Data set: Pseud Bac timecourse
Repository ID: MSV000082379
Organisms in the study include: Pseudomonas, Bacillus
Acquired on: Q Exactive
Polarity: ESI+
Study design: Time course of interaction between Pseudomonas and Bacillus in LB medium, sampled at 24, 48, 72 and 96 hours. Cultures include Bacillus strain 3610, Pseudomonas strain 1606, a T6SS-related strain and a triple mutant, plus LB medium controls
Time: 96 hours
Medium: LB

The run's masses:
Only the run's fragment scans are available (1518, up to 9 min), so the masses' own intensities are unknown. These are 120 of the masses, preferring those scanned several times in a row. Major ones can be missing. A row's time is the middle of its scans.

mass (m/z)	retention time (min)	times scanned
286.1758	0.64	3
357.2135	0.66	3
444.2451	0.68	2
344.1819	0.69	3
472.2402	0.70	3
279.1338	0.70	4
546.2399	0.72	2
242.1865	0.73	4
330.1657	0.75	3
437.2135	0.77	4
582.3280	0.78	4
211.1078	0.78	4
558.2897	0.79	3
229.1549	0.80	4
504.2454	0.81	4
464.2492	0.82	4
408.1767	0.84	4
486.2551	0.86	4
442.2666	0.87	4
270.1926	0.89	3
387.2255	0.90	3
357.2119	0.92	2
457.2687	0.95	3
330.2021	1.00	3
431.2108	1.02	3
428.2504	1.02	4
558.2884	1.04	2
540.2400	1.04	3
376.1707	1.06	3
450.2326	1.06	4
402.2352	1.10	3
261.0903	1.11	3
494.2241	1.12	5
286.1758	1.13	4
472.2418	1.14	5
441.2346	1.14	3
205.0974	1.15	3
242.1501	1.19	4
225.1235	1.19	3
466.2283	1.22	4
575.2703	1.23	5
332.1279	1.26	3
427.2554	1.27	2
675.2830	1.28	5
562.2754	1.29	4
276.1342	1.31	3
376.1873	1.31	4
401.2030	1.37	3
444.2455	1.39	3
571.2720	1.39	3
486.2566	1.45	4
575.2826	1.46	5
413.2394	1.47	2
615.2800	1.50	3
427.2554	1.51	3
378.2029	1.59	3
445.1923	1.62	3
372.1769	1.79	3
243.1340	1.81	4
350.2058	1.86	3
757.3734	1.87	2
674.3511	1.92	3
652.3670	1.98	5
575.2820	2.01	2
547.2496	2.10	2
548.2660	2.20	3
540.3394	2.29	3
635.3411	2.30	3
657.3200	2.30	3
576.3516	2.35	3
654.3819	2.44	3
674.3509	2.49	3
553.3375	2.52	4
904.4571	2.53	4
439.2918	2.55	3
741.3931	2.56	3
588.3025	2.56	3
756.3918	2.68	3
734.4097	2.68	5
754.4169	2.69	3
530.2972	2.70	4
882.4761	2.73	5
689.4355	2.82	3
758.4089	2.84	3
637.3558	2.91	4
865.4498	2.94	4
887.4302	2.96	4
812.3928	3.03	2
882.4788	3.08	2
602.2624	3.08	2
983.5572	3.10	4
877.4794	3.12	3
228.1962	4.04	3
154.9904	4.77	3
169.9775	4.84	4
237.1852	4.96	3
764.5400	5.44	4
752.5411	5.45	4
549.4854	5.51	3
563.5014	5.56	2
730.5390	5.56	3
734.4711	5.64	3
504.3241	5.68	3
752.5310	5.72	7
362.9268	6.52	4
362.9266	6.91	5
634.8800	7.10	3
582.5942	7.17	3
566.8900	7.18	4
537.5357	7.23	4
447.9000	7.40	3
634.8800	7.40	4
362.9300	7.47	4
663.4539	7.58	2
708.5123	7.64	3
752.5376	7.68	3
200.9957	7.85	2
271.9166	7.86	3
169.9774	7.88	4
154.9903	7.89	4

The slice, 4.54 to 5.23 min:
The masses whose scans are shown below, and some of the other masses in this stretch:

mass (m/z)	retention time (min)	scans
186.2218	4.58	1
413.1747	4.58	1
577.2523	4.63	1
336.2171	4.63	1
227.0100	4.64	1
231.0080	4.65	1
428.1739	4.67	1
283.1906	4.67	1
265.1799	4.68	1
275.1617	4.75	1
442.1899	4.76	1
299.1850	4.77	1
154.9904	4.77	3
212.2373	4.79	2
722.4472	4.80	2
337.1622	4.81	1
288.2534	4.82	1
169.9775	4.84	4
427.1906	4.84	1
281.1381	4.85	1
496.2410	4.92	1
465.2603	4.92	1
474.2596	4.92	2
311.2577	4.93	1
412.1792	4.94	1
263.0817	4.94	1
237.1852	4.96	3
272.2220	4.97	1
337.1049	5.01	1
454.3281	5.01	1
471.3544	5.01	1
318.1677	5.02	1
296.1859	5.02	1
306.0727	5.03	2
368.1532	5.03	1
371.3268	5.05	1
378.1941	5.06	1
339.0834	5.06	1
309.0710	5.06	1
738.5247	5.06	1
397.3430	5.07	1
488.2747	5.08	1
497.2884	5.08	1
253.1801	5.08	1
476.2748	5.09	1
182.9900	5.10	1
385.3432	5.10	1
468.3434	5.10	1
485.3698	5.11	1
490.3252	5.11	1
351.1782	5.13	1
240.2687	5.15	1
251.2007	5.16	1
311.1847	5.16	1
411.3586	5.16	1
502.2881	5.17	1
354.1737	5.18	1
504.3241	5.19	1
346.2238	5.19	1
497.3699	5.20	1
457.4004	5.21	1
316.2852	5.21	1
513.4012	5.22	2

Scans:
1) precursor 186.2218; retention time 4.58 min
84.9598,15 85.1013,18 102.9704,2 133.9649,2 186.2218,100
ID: Composition C12H28N+; not identified further. Confidence 0.99. Class: Organonitrogen compounds.
Peak assignments:
  m/z 186.2218 precursor
  m/z 85.1013 C6H13+ (C6H15N lost)

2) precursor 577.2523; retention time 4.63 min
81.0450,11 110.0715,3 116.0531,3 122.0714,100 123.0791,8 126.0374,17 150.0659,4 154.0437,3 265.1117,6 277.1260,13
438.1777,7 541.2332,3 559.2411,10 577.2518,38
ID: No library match. No formula scored well. Losses from the precursor: H2O to 559.2411. Low-mass fragments fit 122.0714 C6H8N3+, 81.0450 C4H5N2+.

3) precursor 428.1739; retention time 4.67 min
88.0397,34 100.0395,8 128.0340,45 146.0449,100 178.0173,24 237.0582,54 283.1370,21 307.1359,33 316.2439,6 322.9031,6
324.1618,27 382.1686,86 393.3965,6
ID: Tentative composition C20H30NO7S+. Confidence 0.51.
Peak assignments:
  m/z 382.1686 C19H28NO5S+ (CH2O2 lost)
  m/z 307.1359 C17H23O3S+ (C3H7NO4 lost)
  m/z 283.1370 C15H23O3S+ (C5H7NO4 lost)
  m/z 237.0582 C12H13O3S+ (C8H17NO4 lost)
  m/z 178.0173 C5H8NO4S+
  m/z 146.0449 C5H8NO4+
  m/z 128.0340 C5H6NO3+
  m/z 100.0395 C4H6NO2+
  m/z 88.0397 C3H6NO2+

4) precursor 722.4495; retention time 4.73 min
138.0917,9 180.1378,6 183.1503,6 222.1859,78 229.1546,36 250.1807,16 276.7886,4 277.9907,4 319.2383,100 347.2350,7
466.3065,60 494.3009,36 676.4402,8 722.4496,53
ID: Tentative composition C40H60N5O7+. Confidence 0.51.
Peak assignments:
  m/z 722.4496 precursor
  m/z 494.3009 C29H40N3O4+
  m/z 466.3065 C28H40N3O3+
  m/z 319.2383 C19H31N2O2+
  m/z 250.1807 C15H24NO2+
  m/z 229.1546 C11H21N2O3+
  m/z 222.1859 C14H24NO+
  m/z 183.1503 C10H19N2O+
  m/z 180.1378 C11H18NO+
  m/z 138.0917 C8H12NO+

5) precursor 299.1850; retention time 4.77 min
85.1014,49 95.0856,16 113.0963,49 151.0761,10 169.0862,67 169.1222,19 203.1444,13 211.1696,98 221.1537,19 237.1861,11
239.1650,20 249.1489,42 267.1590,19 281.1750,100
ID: Composition C16H27O5+; not identified further. Confidence 0.95.
Peak assignments:
  m/z 281.1750 C16H25O4+ (H2O lost)
  m/z 267.1590 C15H23O4+ (CH4O lost)
  m/z 249.1489 C15H21O3+
  m/z 239.1650 C14H23O3+ (C2H4O2 lost)
  m/z 237.1861 C15H25O2+ (CH2O3 lost)
  m/z 221.1537 C14H21O2+ (C2H6O3 lost)
  m/z 211.1696 C13H23O2+ (C3H4O3 lost)
  m/z 169.1222 C10H17O2+ (C6H10O3 lost)
  m/z 169.0862 C9H13O3+ (C7H14O2 lost)
  m/z 151.0761 C9H11O2+ (C7H16O3 lost)
  m/z 113.0963 C7H13O+ (C9H14O4 lost)
  m/z 95.0856 C7H11+
  m/z 85.1014 C6H13+

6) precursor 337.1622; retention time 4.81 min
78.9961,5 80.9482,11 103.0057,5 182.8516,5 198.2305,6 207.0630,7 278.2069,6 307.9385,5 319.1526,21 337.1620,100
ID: Tentative composition C16H26NaO6+.

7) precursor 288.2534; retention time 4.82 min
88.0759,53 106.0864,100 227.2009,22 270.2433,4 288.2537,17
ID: [M+H]+ of C16H33NO3: Lauryl diethanolamide, CCCCCCCCCCCC(=O)N(CCO)CCO, or an isomer much like it. Confidence 0.99. Class: Fatty Acyls.
Peak assignments:
  m/z 288.2537 precursor
  m/z 227.2009 C14H27O2+ (C2H7NO lost)
  m/z 106.0864 C4H12NO2+ (C12H22O lost)
  m/z 88.0759 C4H10NO+
Possible structures for C16H33NO3 [M+H]+ (probability):
  16% Lauryl diethanolamide, CCCCCCCCCCCC(=O)N(CCO)CCO
  84% not listed

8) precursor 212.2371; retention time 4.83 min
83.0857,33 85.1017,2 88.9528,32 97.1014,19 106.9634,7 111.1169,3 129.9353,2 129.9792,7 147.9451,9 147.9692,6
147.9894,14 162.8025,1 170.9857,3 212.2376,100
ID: Composition C14H30N+; not identified further.

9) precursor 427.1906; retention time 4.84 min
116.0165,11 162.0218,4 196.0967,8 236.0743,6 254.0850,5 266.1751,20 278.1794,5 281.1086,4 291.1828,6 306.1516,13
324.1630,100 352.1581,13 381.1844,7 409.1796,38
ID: Ion C20H31N2O6S+, likely [M+H]+ of C20H30N2O6S; structure open. Confidence 0.97. Class: Carboxylic acids and derivatives.
Peak assignments:
  m/z 409.1796 C20H29N2O5S+ (H2O lost)
  m/z 381.1844 C19H29N2O4S+ (CH2O2 lost)
  m/z 352.1581 C18H26NO4S+ (C2H5NO2 lost)
  m/z 324.1630 C17H26NO3S+ (C3H5NO3 lost)
  m/z 306.1516 C17H24NO2S+ (C3H7NO4 lost)
  m/z 266.1751 C15H24NO3+ (C5H7NO3S lost)
  m/z 254.0850 C12H16NO3S+ (C8H15NO3 lost)
  m/z 236.0743 C12H14NO2S+ (C8H17NO4 lost)
  m/z 196.0967 C10H14NO3+
  m/z 116.0165 C4H6NOS+

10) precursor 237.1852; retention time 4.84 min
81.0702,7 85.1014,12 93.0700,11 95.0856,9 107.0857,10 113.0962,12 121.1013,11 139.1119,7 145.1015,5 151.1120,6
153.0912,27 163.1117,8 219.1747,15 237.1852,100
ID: Composition C15H25O2+; not identified further. Confidence 1.00.
Peak assignments:
  m/z 237.1852 precursor
  m/z 219.1747 C15H23O+ (H2O lost)
  m/z 163.1117 C11H15O+ (C4H10O lost)
  m/z 153.0912 C9H13O2+ (C6H12 lost)
  m/z 151.1120 C10H15O+ (C5H10O lost)
  m/z 139.1119 C9H15O+ (C6H10O lost)
  m/z 121.1013 C9H13+ (C6H12O2 lost)
  m/z 113.0962 C7H13O+ (C8H12O lost)
  m/z 107.0857 C8H11+ (C7H14O2 lost)
  m/z 95.0856 C7H11+ (C8H14O2 lost)
  m/z 93.0700 C7H9+ (C8H16O2 lost)
  m/z 85.1014 C6H13+ (C9H12O2 lost)
  m/z 81.0702 C6H9+ (C9H16O2 lost)

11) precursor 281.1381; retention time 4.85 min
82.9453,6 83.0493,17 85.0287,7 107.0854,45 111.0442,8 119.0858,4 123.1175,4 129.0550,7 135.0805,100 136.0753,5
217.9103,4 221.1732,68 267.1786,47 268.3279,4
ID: Tentative composition C15H21O5+. Confidence 0.84.
Peak assignments:
  m/z 135.0805 C9H11O+ (C6H10O4 lost)
  m/z 129.0550 C6H9O3+ (C9H12O2 lost)
  m/z 119.0858 C9H11+ (C6H10O5 lost)
  m/z 111.0442 C6H7O2+ (C9H14O3 lost)
  m/z 107.0854 C8H11+ (C7H10O5 lost)
  m/z 85.0287 C4H5O2+ (C11H16O3 lost)
  m/z 83.0493 C5H7O+ (C10H14O4 lost)

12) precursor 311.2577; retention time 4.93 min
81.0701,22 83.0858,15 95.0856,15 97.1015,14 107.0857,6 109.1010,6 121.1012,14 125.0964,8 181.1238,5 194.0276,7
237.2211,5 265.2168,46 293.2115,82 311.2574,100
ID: Tentative composition C19H35O3+. Confidence 0.79.
Peak assignments:
  m/z 311.2574 precursor
  m/z 265.2168 C17H29O2+ (C2H6O lost)
  m/z 237.2211 C16H29O+ (C3H6O2 lost)
  m/z 125.0964 C8H13O+ (C11H22O2 lost)
  m/z 121.1012 C9H13+ (C10H22O3 lost)
  m/z 109.1010 C8H13+
  m/z 107.0857 C8H11+
  m/z 97.1015 C7H13+
  m/z 95.0856 C7H11+
  m/z 83.0858 C6H11+
  m/z 81.0701 C6H9+

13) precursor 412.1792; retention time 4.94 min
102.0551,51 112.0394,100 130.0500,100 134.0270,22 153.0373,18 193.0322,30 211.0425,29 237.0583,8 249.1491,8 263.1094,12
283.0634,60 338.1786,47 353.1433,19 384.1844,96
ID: Composition C20H30NO6S+; not identified further. Confidence 0.99.
Peak assignments:
  m/z 384.1844 C19H30NO5S+ (CO lost)
  m/z 353.1433 C18H25O5S+ (C2H5NO lost)
  m/z 338.1786 C18H28NO3S+ (C2H2O3 lost)
  m/z 283.0634 C13H15O5S+ (C7H15NO lost)
  m/z 263.1094 C15H19O2S+ (C5H11NO4 lost)
  m/z 249.1491 C15H21O3+ (C5H9NO3S lost)
  m/z 237.0583 C12H13O3S+ (C8H17NO3 lost)
  m/z 211.0425 C10H11O3S+
  m/z 193.0322 C10H9O2S+
  m/z 153.0373 C8H9OS+
  m/z 134.0270 C4H8NO2S+
  m/z 130.0500 C5H8NO3+
  m/z 112.0394 C5H6NO2+
  m/z 102.0551 C4H8NO2+

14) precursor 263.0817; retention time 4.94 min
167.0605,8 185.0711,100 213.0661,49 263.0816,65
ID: Composition C16H11N2O2+; not identified further.

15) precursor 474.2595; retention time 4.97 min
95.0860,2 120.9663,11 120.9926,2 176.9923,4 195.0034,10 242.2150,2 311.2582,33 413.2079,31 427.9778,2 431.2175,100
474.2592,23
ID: A weak lead: LPE 16:1, C21H42NO7P, [M+Na]+. Confidence 0.51.
Peak assignments:
  m/z 474.2592 precursor
  m/z 431.2175 C19H37NaO7P+ (C2H5N lost)
  m/z 413.2079 C19H35NaO6P+ (C2H7NO lost)
  m/z 311.2582 C19H35O3+ (C2H7NNaO4P lost)
  m/z 195.0034 C3H9NaO6P+

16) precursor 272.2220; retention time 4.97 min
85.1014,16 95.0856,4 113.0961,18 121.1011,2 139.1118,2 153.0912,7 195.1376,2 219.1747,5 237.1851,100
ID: Ion C15H30NO3+, likely [M+NH4]+ of C15H26O3; structure open. Confidence 0.98.
Peak assignments:
  m/z 237.1851 C15H25O2+ (H2O + NH3 lost)
  m/z 219.1747 C15H23O+ (2 H2O + NH3 lost)
  m/z 113.0961 C7H13O+ (C8H17NO2 lost)
  m/z 85.1014 C6H13+ (C9H17NO3 lost)

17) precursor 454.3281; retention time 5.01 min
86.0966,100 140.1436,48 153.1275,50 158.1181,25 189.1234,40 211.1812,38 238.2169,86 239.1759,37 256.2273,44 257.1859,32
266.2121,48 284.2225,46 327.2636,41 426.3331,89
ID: Composition C24H44N3O5+; not identified further. Confidence 0.99. Class: Peptidomimetics.
Peak assignments:
  m/z 426.3331 C23H44N3O4+ (CO lost)
  m/z 327.2636 C18H35N2O3+ (C6H9NO2 lost)
  m/z 284.2225 C16H30NO3+ (C8H14N2O2 lost)
  m/z 266.2121 C16H28NO2+ (C8H16N2O3 lost)
  m/z 257.1859 C13H25N2O3+ (C11H19NO2 lost)
  m/z 256.2273 C15H30NO2+ (C9H14N2O3 lost)
  m/z 239.1759 C13H23N2O2+
  m/z 238.2169 C15H28NO+
  m/z 211.1812 C12H23N2O+
  m/z 189.1234 C8H17N2O3+
  m/z 158.1181 C8H16NO2+
  m/z 153.1275 C10H17O+
  m/z 140.1436 C9H18N+
  m/z 86.0966 C5H12N+

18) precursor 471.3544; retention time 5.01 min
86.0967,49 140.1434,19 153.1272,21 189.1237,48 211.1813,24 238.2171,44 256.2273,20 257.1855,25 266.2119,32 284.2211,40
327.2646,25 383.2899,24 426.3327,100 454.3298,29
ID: Composition C24H47N4O5+; not identified further. Confidence 0.99. Class: Peptidomimetics.
Peak assignments:
  m/z 454.3298 C24H44N3O5+ (NH3 lost)
  m/z 426.3327 C23H44N3O4+ (CH3NO lost)
  m/z 383.2899 C21H39N2O4+ (C3H8N2O lost)
  m/z 327.2646 C18H35N2O3+ (C6H12N2O2 lost)
  m/z 266.2119 C16H28NO2+
  m/z 257.1855 C13H25N2O3+
  m/z 256.2273 C15H30NO2+
  m/z 238.2171 C15H28NO+
  m/z 211.1813 C12H23N2O+
  m/z 189.1237 C8H17N2O3+
  m/z 153.1272 C10H17O+
  m/z 140.1434 C9H18N+
  m/z 86.0967 C5H12N+

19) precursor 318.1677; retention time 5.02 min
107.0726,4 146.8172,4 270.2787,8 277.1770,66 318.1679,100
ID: Composition C16H25NNaO4+; not identified further. Another ion of the same compound would help confirm this.

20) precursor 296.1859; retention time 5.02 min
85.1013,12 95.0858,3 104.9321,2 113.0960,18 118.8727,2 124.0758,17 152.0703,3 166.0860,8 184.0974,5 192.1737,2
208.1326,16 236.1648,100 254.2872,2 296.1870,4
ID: Ion C16H26NO4+, likely [M+H]+ of C16H25NO4; structure open. Confidence 0.90.
Peak assignments:
  m/z 296.1870 precursor
  m/z 236.1648 C14H22NO2+ (C2H4O2 lost)
  m/z 208.1326 C12H18NO2+ (C4H8O2 lost)
  m/z 184.0974 C9H14NO3+ (C7H12O lost)
  m/z 166.0860 C9H12NO2+ (C7H14O2 lost)
  m/z 124.0758 C7H10NO+ (C9H16O3 lost)
  m/z 113.0960 C7H13O+ (C9H13NO3 lost)
  m/z 85.1013 C6H13+

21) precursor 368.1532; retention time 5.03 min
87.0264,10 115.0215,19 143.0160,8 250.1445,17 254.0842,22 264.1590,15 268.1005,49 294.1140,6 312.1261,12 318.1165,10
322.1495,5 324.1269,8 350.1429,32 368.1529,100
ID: Ion C18H26NO5S+, likely [M+H]+ of C18H25NO5S; structure open. Confidence 0.80.
Peak assignments:
  m/z 368.1529 precursor
  m/z 350.1429 C18H24NO4S+ (H2O lost)
  m/z 324.1269 C16H22NO4S+ (C2H4O lost)
  m/z 318.1165 C17H20NO3S+
  m/z 312.1261 C15H22NO4S+ (C3H4O lost)
  m/z 268.1005 C13H18NO3S+ (C5H8O2 lost)
  m/z 264.1590 C15H22NO3+ (C3H4O2S lost)
  m/z 254.0842 C12H16NO3S+ (C6H10O2 lost)
  m/z 250.1445 C14H20NO3+ (C4H6O2S lost)
  m/z 143.0160 C6H7O2S+
  m/z 115.0215 C5H7OS+
  m/z 87.0264 C4H7S+

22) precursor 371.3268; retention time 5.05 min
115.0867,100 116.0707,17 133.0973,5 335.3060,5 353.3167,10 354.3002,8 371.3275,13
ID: Tentative: Ornithine-C16:0 (C21H42N2O3, [M+H]+), CCCCCCCCCCCCCCCC(=O)NC(CCCN)C(=O)O, or a close isomer. Branching and double-bond position are not determined by this spectrum.
Peak assignments:
  m/z 371.3275 precursor
  m/z 354.3002 C21H40NO3+ (NH3 lost)
  m/z 335.3060 C21H39N2O+ (2 H2O lost)
  m/z 133.0973 C5H13N2O2+
  m/z 116.0707 C5H10NO2+
  m/z 115.0867 C5H11N2O+

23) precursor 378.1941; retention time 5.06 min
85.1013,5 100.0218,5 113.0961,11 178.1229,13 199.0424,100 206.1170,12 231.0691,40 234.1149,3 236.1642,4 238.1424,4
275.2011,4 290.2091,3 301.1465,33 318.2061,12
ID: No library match. Candidate ion formulas, none certain: C20H29ClN3O2+ 0.23; C17H32NO6S+ 0.10. Low-mass fragments fit 113.0961 C7H13O+.

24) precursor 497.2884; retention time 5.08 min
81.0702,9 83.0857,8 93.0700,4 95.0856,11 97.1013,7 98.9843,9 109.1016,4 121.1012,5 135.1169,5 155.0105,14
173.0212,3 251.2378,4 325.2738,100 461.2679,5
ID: Ion C23H46O9P+, likely [M+H]+ of C23H45O9P; structure open. Confidence 0.97. Class: Glycerophospholipids.
Peak assignments:
  m/z 461.2679 C23H42O7P+ (2 H2O lost)
  m/z 325.2738 C20H37O3+ (C3H9O6P lost)
  m/z 155.0105 C3H8O5P+
  m/z 135.1169 C10H15+
  m/z 121.1012 C9H13+
  m/z 109.1016 C8H13+
  m/z 98.9843 H4O4P+
  m/z 97.1013 C7H13+
  m/z 95.0856 C7H11+
  m/z 93.0700 C7H9+
  m/z 83.0857 C6H11+
  m/z 81.0702 C6H9+

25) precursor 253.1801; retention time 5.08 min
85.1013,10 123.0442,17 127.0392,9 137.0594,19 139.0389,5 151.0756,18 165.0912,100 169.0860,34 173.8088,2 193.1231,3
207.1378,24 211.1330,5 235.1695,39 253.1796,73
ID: Ion C15H25O3+, likely [M+H]+ of C15H24O3; structure open. Confidence 0.98.
Peak assignments:
  m/z 253.1796 precursor
  m/z 235.1695 C15H23O2+ (H2O lost)
  m/z 211.1330 C12H19O3+ (C3H6 lost)
  m/z 207.1378 C13H19O2+ (C2H6O lost)
  m/z 169.0860 C9H13O3+ (C6H12 lost)
  m/z 165.0912 C10H13O2+ (C5H12O lost)
  m/z 151.0756 C9H11O2+ (C6H14O lost)
  m/z 139.0389 C7H7O3+ (C8H18 lost)
  m/z 137.0594 C8H9O2+ (C7H16O lost)
  m/z 127.0392 C6H7O3+ (C9H18 lost)
  m/z 123.0442 C7H7O2+ (C8H18O lost)
  m/z 85.1013 C6H13+ (C9H12O3 lost)

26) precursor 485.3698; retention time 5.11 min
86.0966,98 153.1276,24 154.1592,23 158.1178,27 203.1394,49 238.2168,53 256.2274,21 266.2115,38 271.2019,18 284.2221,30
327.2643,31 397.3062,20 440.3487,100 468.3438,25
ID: Composition C25H49N4O5+; not identified further. Confidence 1.00. Class: Peptidomimetics.
Peak assignments:
  m/z 468.3438 C25H46N3O5+ (NH3 lost)
  m/z 440.3487 C24H46N3O4+ (CH3NO lost)
  m/z 397.3062 C22H41N2O4+ (C3H8N2O lost)
  m/z 327.2643 C18H35N2O3+ (C7H14N2O2 lost)
  m/z 284.2221 C16H30NO3+
  m/z 271.2019 C14H27N2O3+
  m/z 266.2115 C16H28NO2+
  m/z 256.2274 C15H30NO2+
  m/z 238.2168 C15H28NO+
  m/z 203.1394 C9H19N2O3+
  m/z 158.1178 C8H16NO2+
  m/z 154.1592 C10H20N+
  m/z 153.1276 C10H17O+
  m/z 86.0966 C5H12N+

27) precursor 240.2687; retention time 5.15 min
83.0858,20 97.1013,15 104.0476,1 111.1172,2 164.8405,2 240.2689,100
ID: Composition C16H34N+; not identified further. Confidence 1.00.
Peak assignments:
  m/z 240.2689 precursor
  m/z 111.1172 C8H15+ (C8H19N lost)
  m/z 97.1013 C7H13+ (C9H21N lost)
  m/z 83.0858 C6H11+ (C10H23N lost)

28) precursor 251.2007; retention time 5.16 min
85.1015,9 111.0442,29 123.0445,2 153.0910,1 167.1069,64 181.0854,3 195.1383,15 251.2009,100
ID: Composition C16H27O2+; not identified further. Confidence 1.00.
Peak assignments:
  m/z 251.2009 precursor
  m/z 195.1383 C12H19O2+ (C4H8 lost)
  m/z 167.1069 C10H15O2+ (C6H12 lost)
  m/z 111.0442 C6H7O2+ (C10H20 lost)
  m/z 85.1015 C6H13+ (C10H14O2 lost)

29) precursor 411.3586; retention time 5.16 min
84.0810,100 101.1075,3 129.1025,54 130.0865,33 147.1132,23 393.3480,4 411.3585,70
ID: Ion C24H47N2O3+, likely [M+H]+ of C24H46N2O3; structure open. Confidence 1.00. Class: Carboxylic acids and derivatives.
Peak assignments:
  m/z 411.3585 precursor
  m/z 147.1132 C6H15N2O2+
  m/z 130.0865 C6H12NO2+
  m/z 129.1025 C6H13N2O+
  m/z 84.0810 C5H10N+

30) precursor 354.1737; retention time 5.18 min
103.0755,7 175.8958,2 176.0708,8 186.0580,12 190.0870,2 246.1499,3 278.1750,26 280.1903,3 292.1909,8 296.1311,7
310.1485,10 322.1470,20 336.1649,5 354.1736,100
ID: Ion C18H28NO4S+, likely [M+H]+ of C18H27NO4S; structure open. Confidence 0.86.
Peak assignments:
  m/z 354.1736 precursor
  m/z 322.1470 C17H24NO3S+ (CH4O lost)
  m/z 310.1485 C16H24NO3S+ (C2H4O lost)
  m/z 296.1311 C15H22NO3S+ (C3H6O lost)
  m/z 292.1909 C17H26NO3+ (CH2OS lost)
  m/z 280.1903 C16H26NO3+ (C2H2OS lost)
  m/z 278.1750 C16H24NO3+ (C2H4OS lost)
  m/z 246.1499 C15H20NO2+ (C3H8O2S lost)
  m/z 190.0870 C11H12NO2+ (C7H16O2S lost)
  m/z 186.0580 C8H12NO2S+ (C10H16O2 lost)
  m/z 176.0708 C10H10NO2+ (C8H18O2S lost)
  m/z 103.0755 C5H11O2+

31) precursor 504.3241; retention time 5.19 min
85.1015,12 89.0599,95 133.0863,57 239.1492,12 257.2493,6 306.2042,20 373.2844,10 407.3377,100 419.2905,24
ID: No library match. No formula scored well. Low-mass fragments fit 133.0863 C6H13O3+, 89.0599 C4H9O2+, 85.1015 C6H13+. Possible markers: 133.0863 (polyethylene glycol unit), 89.0599 (polyethylene glycol unit).

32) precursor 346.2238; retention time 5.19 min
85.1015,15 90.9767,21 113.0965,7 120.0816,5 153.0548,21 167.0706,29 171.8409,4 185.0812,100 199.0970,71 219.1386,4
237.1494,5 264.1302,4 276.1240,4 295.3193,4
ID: Tentative composition C17H32NO6+. Another ion of the same compound would help confirm this. Confidence 0.65.
Peak assignments:
  m/z 237.1494 C14H21O3+
  m/z 199.0970 C10H15O4+ (C7H17NO2 lost)
  m/z 185.0812 C9H13O4+ (C8H19NO2 lost)
  m/z 167.0706 C9H11O3+
  m/z 153.0548 C8H9O3+
  m/z 113.0965 C7H13O+
  m/z 85.1015 C6H13+

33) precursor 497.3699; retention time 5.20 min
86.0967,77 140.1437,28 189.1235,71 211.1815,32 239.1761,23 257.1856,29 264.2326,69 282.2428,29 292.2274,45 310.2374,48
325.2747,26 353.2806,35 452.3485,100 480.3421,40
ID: Composition C26H49N4O5+; not identified further. Confidence 0.99. Class: Peptidomimetics.
Peak assignments:
  m/z 480.3421 C26H46N3O5+ (NH3 lost)
  m/z 452.3485 C25H46N3O4+ (CH3NO lost)
  m/z 353.2806 C20H37N2O3+ (C6H12N2O2 lost)
  m/z 325.2747 C20H37O3+ (C6H12N4O2 lost)
  m/z 310.2374 C18H32NO3+ (C8H17N3O2 lost)
  m/z 292.2274 C18H30NO2+
  m/z 282.2428 C17H32NO2+
  m/z 264.2326 C17H30NO+
  m/z 257.1856 C13H25N2O3+
  m/z 239.1761 C13H23N2O2+
  m/z 211.1815 C12H23N2O+
  m/z 189.1235 C8H17N2O3+
  m/z 140.1437 C9H18N+
  m/z 86.0967 C5H12N+

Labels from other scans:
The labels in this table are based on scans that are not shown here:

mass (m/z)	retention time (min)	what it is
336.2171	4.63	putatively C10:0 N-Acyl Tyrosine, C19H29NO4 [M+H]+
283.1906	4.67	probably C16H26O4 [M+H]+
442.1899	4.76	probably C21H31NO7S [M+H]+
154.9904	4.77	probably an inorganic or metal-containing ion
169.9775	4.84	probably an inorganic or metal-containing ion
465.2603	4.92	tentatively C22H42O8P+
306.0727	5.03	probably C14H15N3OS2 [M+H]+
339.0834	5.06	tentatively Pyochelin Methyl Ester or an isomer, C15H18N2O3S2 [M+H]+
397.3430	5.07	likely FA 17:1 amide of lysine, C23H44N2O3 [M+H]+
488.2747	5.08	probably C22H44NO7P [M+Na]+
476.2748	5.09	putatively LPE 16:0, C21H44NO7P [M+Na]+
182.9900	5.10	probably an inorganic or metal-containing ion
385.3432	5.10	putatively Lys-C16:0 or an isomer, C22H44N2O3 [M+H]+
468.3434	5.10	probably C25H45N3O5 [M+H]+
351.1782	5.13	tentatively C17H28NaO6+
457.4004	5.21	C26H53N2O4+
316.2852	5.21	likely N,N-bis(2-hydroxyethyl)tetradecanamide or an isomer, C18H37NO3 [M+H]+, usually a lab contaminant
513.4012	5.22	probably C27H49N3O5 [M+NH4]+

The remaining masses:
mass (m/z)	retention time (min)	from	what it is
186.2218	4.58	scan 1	C12H28N+
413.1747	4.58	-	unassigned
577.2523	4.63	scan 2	unassigned
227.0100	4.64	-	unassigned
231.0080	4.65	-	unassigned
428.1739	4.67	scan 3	tentatively C20H30NO7S+
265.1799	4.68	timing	probably [M+H-H2O]+ of the molecule that gives 283.1906 (C16H26O4)
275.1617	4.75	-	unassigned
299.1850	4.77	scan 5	C16H27O5+
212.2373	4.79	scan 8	probably C14H30N+
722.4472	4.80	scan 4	tentatively C40H60N5O7+
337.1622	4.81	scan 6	tentatively C16H26NaO6+
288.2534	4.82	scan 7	Lauryl diethanolamide or an isomer, C16H33NO3 [M+H]+, usually a lab contaminant
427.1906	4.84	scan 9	probably C20H30N2O6S [M+H]+
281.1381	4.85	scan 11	tentatively C15H21O5+
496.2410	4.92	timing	probably [M+2Na-H]+ of the molecule that gives 474.2596 (tentatively LPE 16:1)
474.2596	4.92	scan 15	tentatively LPE 16:1, C21H42NO7P [M+Na]+
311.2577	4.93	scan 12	tentatively C19H35O3+
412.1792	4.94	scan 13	C20H30NO6S+
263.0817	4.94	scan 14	probably C16H11N2O2+
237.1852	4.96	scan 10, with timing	probably [M+H-H2O]+ of the molecule that gives 272.2220 (C15H26O3)
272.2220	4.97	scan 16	probably C15H26O3 [M+NH4]+
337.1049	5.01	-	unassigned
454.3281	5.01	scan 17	C24H44N3O5+
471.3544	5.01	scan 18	C24H47N4O5+
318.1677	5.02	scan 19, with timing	probably [M+Na]+ of the molecule that gives 296.1859 (C16H25NO4)
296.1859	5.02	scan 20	probably C16H25NO4 [M+H]+
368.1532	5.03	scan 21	probably C18H25NO5S [M+H]+
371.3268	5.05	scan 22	tentatively Ornithine-C16:0 or an isomer, C21H42N2O3 [M+H]+
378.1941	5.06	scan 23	unassigned
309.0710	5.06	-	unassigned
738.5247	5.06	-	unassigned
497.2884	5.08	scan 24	probably C23H45O9P [M+H]+
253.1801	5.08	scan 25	probably C15H24O3 [M+H]+
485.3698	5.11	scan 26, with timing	probably [M+NH4]+ of the molecule that gives 468.3434 (C25H45N3O5)
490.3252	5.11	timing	probably [M+Na]+ of the molecule that gives 468.3434 (C25H45N3O5)
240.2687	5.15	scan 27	C16H34N+
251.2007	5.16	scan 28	C16H27O2+
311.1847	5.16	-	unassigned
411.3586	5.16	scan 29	probably C24H46N2O3 [M+H]+
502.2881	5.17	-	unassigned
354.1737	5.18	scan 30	probably C18H27NO4S [M+H]+
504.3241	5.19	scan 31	unassigned
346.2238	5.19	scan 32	tentatively C17H32NO6+
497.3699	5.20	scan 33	C26H49N4O5+

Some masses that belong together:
- At 4.67 min, 2 masses probably come from one molecule, C16H26O4: 283.1906 [M+H]+ and 265.1799 [M+H-H2O]+.
- At 4.92 min, 2 masses probably come from one molecule, tentatively LPE 16:1 (C21H42NO7P): 474.2596 [M+Na]+ and 496.2410 [M+2Na-H]+.
- At 4.97 min, 2 masses probably come from one molecule, C15H26O3: 272.2220 [M+NH4]+ and 237.1852 [M+H-H2O]+.
- At 5.02 min, 2 masses probably come from one molecule, C16H25NO4: 296.1859 [M+H]+ and 318.1677 [M+Na]+.
- At 5.10 min, 3 masses probably come from one molecule, C25H45N3O5: 468.3434 [M+H]+, 490.3252 [M+Na]+ and 485.3698 [M+NH4]+.